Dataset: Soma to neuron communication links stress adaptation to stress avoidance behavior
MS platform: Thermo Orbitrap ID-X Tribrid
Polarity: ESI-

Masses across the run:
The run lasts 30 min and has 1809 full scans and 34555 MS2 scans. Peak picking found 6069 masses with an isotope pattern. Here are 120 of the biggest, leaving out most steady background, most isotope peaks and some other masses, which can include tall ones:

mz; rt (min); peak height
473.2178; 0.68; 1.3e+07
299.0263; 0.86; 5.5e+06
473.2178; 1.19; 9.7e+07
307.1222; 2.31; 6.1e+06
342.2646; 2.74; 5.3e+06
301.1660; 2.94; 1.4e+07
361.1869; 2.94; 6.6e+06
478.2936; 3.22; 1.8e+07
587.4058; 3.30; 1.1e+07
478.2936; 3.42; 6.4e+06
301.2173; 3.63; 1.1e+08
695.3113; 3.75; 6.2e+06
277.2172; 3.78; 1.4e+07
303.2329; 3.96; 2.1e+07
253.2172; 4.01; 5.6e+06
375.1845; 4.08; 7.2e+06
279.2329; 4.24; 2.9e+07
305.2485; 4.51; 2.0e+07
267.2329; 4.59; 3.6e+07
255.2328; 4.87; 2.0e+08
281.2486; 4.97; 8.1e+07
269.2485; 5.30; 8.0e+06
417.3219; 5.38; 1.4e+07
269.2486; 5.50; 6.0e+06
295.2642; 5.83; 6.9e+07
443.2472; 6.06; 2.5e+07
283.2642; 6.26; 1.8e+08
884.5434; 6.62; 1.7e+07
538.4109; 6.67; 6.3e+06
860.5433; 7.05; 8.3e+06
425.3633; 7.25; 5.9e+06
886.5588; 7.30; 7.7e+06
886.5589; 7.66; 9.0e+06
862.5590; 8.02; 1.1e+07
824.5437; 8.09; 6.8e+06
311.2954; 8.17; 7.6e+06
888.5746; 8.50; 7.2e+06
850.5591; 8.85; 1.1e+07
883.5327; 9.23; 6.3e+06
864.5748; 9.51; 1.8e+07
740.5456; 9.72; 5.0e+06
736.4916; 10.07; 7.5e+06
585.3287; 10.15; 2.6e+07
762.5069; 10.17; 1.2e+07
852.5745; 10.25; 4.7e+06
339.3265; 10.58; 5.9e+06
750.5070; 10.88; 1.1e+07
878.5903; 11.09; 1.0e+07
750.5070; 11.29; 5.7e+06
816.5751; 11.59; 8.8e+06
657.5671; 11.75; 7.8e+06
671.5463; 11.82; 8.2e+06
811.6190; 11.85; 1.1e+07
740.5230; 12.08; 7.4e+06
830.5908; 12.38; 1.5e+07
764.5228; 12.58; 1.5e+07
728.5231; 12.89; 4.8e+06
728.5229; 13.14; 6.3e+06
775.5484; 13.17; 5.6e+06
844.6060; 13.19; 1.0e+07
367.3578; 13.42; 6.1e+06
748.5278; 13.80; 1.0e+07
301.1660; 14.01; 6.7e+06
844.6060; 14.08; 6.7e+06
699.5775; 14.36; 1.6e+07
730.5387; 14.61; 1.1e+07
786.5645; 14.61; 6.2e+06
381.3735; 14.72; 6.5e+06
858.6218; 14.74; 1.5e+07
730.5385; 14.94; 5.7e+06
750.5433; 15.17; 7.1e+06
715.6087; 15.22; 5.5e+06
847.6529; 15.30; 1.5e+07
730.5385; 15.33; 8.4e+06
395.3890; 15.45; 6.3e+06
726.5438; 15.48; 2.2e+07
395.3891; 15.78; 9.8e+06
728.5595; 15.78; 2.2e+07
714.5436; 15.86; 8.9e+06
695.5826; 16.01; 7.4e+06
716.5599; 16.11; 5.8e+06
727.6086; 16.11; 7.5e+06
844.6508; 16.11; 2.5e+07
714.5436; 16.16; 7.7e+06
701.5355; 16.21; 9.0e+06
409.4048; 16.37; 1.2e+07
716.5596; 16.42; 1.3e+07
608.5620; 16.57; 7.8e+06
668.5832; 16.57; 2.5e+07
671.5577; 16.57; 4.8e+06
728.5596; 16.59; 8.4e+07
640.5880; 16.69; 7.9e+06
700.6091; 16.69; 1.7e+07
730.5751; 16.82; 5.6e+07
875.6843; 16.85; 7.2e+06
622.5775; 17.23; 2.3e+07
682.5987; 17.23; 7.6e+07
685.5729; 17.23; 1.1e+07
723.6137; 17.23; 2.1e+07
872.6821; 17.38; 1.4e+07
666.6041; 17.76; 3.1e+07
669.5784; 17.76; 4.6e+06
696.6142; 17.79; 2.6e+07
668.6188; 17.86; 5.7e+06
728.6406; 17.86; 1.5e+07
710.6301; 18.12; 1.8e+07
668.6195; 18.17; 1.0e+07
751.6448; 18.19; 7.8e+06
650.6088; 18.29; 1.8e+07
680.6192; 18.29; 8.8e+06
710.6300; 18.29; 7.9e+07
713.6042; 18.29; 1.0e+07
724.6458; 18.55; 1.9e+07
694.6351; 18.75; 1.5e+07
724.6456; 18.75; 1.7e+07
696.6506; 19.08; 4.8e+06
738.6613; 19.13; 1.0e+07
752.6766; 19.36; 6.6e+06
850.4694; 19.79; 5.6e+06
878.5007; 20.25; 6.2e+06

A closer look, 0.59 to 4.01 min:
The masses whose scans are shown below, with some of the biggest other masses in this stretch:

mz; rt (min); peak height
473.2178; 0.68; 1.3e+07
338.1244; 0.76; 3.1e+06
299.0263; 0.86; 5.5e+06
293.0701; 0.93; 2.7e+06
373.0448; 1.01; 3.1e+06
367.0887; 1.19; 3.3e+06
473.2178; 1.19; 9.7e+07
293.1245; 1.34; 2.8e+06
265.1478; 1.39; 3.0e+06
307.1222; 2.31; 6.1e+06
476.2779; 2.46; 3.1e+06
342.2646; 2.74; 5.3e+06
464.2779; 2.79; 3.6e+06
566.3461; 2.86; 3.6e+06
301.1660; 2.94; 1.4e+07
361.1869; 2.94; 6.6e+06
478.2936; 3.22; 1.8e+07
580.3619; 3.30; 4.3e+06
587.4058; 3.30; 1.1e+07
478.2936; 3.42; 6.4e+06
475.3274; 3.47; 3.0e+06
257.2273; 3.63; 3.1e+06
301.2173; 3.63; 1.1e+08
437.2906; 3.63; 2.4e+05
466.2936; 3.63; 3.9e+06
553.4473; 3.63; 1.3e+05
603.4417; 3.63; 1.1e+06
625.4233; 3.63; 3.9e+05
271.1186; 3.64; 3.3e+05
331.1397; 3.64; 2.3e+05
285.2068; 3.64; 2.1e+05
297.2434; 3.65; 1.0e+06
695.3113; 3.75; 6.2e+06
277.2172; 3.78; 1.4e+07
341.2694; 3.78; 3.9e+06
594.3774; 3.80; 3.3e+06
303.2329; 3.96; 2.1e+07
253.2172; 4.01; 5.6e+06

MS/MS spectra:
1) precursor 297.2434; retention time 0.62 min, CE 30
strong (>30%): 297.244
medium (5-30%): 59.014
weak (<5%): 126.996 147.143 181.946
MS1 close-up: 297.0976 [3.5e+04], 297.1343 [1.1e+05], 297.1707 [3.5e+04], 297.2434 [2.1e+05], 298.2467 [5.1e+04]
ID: Ion formula probably C18H33O3-. (p = 0.88) The spectrum may be mixed.
Assigned peaks: 59.014 C2H3O2-; 297.244 precursor

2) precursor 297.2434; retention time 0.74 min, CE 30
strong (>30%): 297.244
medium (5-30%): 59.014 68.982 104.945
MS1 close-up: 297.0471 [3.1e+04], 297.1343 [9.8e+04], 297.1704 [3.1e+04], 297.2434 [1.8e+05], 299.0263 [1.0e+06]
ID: The ion is C18H33O3-. (p = 0.92).
Assigned peaks: 59.014 C2H3O2-; 297.244 precursor

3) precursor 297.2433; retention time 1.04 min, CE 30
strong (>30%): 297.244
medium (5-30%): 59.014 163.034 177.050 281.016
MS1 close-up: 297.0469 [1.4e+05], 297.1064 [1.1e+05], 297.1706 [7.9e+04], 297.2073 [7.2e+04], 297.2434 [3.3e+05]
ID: Ion formula probably C18H33O3-. The spectrum may be mixed.

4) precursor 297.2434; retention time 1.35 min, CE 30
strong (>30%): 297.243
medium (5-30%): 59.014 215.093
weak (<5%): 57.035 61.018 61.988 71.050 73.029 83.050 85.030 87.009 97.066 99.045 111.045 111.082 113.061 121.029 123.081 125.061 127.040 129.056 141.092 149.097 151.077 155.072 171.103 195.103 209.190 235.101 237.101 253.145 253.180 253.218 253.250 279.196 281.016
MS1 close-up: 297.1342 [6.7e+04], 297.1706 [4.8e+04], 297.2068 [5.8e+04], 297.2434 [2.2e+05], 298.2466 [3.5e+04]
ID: Likely formula C18H34O3 ([M-H]-, ion C18H33O3-). (p = 0.77) The spectrum may be mixed.
Assigned peaks: 57.035 C3H5O-; 59.014 C2H3O2-; 71.050 C4H7O-; 73.029 C3H5O2-; 83.050 C5H7O-; 85.030 C4H5O2-; 87.009 C3H3O3-; 97.066 C6H9O-; 99.045 C5H7O2-; 111.045 C6H7O2-; 111.082 C7H11O-; 113.061 C6H9O2-; 123.081 C8H11O-; 125.061 C7H9O2-; 127.040 C6H7O3-; 129.056 C6H9O3-; 141.092 C8H13O2-; 149.097 C10H13O-; 151.077 C9H11O2-; 155.072 C8H11O3-; 171.103 C9H15O3-; 209.190 C14H25O- (loss of C4H8O2); 253.180 C15H25O3- (loss of C3H8); 253.218 C16H29O2- (loss of C2H4O); 297.243 precursor

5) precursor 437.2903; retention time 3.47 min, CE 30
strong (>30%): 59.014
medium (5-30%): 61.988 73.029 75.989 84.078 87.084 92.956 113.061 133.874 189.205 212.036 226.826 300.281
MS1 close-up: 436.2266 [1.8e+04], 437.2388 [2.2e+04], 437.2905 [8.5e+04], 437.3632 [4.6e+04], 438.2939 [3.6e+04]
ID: Ion formula probably C25H41O6-. (p = 0.68) The spectrum may be mixed.
Assigned peaks: 59.014 C2H3O2-; 73.029 C3H5O2-; 113.061 C6H9O2-; 300.281 C22H36-•

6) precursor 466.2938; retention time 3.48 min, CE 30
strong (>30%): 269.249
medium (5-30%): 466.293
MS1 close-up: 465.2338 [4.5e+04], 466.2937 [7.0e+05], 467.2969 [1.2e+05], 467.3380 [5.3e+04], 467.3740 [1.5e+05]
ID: [M-H]- of LPE 17:0, C22H46NO7P (rule-based lipid annotation).
Assigned peaks: 269.249 C17H33O2-; 466.293 precursor

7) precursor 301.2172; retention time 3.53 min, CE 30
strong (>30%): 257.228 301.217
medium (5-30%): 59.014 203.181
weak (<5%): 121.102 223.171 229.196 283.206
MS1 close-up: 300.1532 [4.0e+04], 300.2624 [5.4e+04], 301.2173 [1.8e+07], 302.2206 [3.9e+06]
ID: The ion is C20H29O2-. (p = 1.00).
Assigned peaks: 59.014 C2H3O2-; 121.102 C9H13-; 203.181 C15H23- (loss of C5H6O2); 223.171 C14H23O2- (loss of C6H6); 229.196 C17H25- (loss of C3H4O2); 257.228 C19H29- (loss of CO2); 283.206 C20H27O- (loss of H2O); 301.217 precursor

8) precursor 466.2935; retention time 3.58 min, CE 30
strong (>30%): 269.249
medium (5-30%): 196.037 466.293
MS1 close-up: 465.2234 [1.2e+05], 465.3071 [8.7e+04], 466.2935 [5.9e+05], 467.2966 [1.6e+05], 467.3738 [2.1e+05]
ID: Level 3: LPE 17:0 | C22H46NO7P | [M-H]-.
Assigned peaks: 196.037 C5H11NO5P-; 269.249 C17H33O2-; 466.293 precursor

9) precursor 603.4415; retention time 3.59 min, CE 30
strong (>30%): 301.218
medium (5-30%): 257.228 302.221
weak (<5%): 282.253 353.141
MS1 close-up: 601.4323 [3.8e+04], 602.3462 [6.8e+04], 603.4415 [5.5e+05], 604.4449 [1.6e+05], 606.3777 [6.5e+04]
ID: Comes out with scan 7, and together they fit one molecule, C20H30O2, as [M-H]- there and [2M-H]- here. That would make the ion C40H59O4-.
Assigned peaks: 257.228 C19H29-; 301.218 C20H29O2-

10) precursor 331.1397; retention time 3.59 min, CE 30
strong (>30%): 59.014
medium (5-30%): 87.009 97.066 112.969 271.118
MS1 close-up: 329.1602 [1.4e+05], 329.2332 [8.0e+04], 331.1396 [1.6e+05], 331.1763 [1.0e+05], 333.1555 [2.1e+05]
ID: The ion is C15H23O8-. (p = 0.96).
Assigned peaks: 59.014 C2H3O2-; 87.009 C3H3O3-; 97.066 C6H9O-; 271.118 C13H19O6- (loss of C2H4O2)

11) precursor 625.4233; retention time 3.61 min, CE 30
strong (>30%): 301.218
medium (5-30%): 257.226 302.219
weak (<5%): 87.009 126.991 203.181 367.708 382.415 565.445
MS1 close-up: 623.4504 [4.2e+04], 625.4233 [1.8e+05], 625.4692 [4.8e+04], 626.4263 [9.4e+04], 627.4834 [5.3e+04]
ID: Comes out with scan 7, and together they fit one molecule, C20H30O2, as [M-H]- there and [2M+Na-2H]- here. That would make the ion C40H58NaO4-.
Assigned peaks: 87.009 C3H3O3-; 203.181 C15H23-; 301.218 C20H29O2-

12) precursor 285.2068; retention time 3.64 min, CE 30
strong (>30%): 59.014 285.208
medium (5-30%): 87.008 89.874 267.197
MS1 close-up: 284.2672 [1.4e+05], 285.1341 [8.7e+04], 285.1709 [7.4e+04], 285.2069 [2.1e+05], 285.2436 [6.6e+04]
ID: The ion is C16H29O4-. (p = 1.00).
Assigned peaks: 59.014 C2H3O2-; 87.008 C3H3O3-; 267.197 C16H27O3- (loss of H2O); 285.208 precursor

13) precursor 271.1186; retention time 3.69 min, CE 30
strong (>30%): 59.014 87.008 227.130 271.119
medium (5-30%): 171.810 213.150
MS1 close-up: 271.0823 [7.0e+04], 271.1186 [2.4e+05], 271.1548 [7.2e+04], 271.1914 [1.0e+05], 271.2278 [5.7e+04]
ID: The ion is C13H19O6-. (p = 0.92).
Candidates for C13H20O6 [M-H]-, with the chance of each: Asperitaconic acid B, C=C(C(=O)O)C(CCCCCCOC(C)=O)C(=O)O (9%); 6-Acetoxy-piliformic-acid, CC(=O)OCCCCCC=C(C(=O)O)C(C)C(=O)O (7%); something else (84%)
Assigned peaks: 59.014 C2H3O2-; 87.008 C3H3O3-; 227.130 C12H19O4- (loss of CO2); 271.119 precursor

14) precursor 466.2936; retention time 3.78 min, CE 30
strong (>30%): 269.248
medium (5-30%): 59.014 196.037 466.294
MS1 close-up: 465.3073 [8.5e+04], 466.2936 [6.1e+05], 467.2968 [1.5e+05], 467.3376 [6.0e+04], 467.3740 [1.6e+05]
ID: Lipid: LPE 17:0 (C22H46NO7P, [M-H]-).
Assigned peaks: 59.014 C2H3O2-; 196.037 C5H11NO5P-; 269.248 C17H33O2-; 466.294 precursor

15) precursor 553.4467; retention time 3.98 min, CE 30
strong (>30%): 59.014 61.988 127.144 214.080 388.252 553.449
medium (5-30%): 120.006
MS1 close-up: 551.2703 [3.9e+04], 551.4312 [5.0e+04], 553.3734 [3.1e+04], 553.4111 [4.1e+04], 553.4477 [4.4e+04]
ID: Ion formula probably C33H61O6-. A better scan would help confirm this. The spectrum may be mixed.

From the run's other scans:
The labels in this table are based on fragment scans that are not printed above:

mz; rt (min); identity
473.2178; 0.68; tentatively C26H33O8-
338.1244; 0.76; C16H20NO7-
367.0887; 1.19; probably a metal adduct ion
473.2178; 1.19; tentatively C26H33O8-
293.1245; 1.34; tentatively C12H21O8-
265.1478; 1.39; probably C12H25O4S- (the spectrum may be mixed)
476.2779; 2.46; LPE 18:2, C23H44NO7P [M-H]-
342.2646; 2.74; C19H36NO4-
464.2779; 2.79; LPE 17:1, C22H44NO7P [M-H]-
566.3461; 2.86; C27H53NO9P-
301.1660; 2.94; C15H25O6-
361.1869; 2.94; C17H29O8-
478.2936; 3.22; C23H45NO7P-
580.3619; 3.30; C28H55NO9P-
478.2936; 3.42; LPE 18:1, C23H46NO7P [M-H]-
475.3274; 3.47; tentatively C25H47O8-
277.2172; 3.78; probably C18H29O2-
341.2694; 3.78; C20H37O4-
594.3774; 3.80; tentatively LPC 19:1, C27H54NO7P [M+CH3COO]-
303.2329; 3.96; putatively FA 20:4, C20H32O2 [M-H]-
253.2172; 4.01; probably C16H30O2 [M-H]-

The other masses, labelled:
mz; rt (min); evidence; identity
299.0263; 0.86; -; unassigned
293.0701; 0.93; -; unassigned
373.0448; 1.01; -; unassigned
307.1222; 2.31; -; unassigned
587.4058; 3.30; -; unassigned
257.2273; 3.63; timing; probably an in-source fragment of the molecule that gives 301.2173 (C20H30O2)
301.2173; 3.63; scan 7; C20H29O2-, which with 603.4417, 625.4233 and 257.2273 fits [M-H]- of C20H30O2
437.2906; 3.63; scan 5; tentatively C25H41O6- (the spectrum may be mixed)
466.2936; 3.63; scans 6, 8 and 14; LPE 17:0, C22H46NO7P [M-H]-
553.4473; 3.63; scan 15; tentatively C33H61O6- (the spectrum may be mixed)
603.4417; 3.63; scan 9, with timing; probably [2M-H]- of the molecule that gives 301.2173 (C20H30O2)
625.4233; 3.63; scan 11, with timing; probably [2M+Na-2H]- of the molecule that gives 301.2173 (C20H30O2)
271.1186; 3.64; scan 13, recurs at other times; C13H19O6- (perhaps background, or a peak's tail)
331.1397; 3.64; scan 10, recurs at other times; C15H23O8- (perhaps background, or a peak's tail)
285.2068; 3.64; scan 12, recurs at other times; C16H29O4- (perhaps background, or a peak's tail)
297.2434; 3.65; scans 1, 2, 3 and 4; probably C18H34O3 [M-H]- (the spectrum may be mixed)
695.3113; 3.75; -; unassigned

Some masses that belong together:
- At 3.63 min, 4 masses probably come from one molecule, C20H30O2: 301.2173 [M-H]-, 603.4417 [2M-H]-, 625.4233 [2M+Na-2H]- and 257.2273 fragment.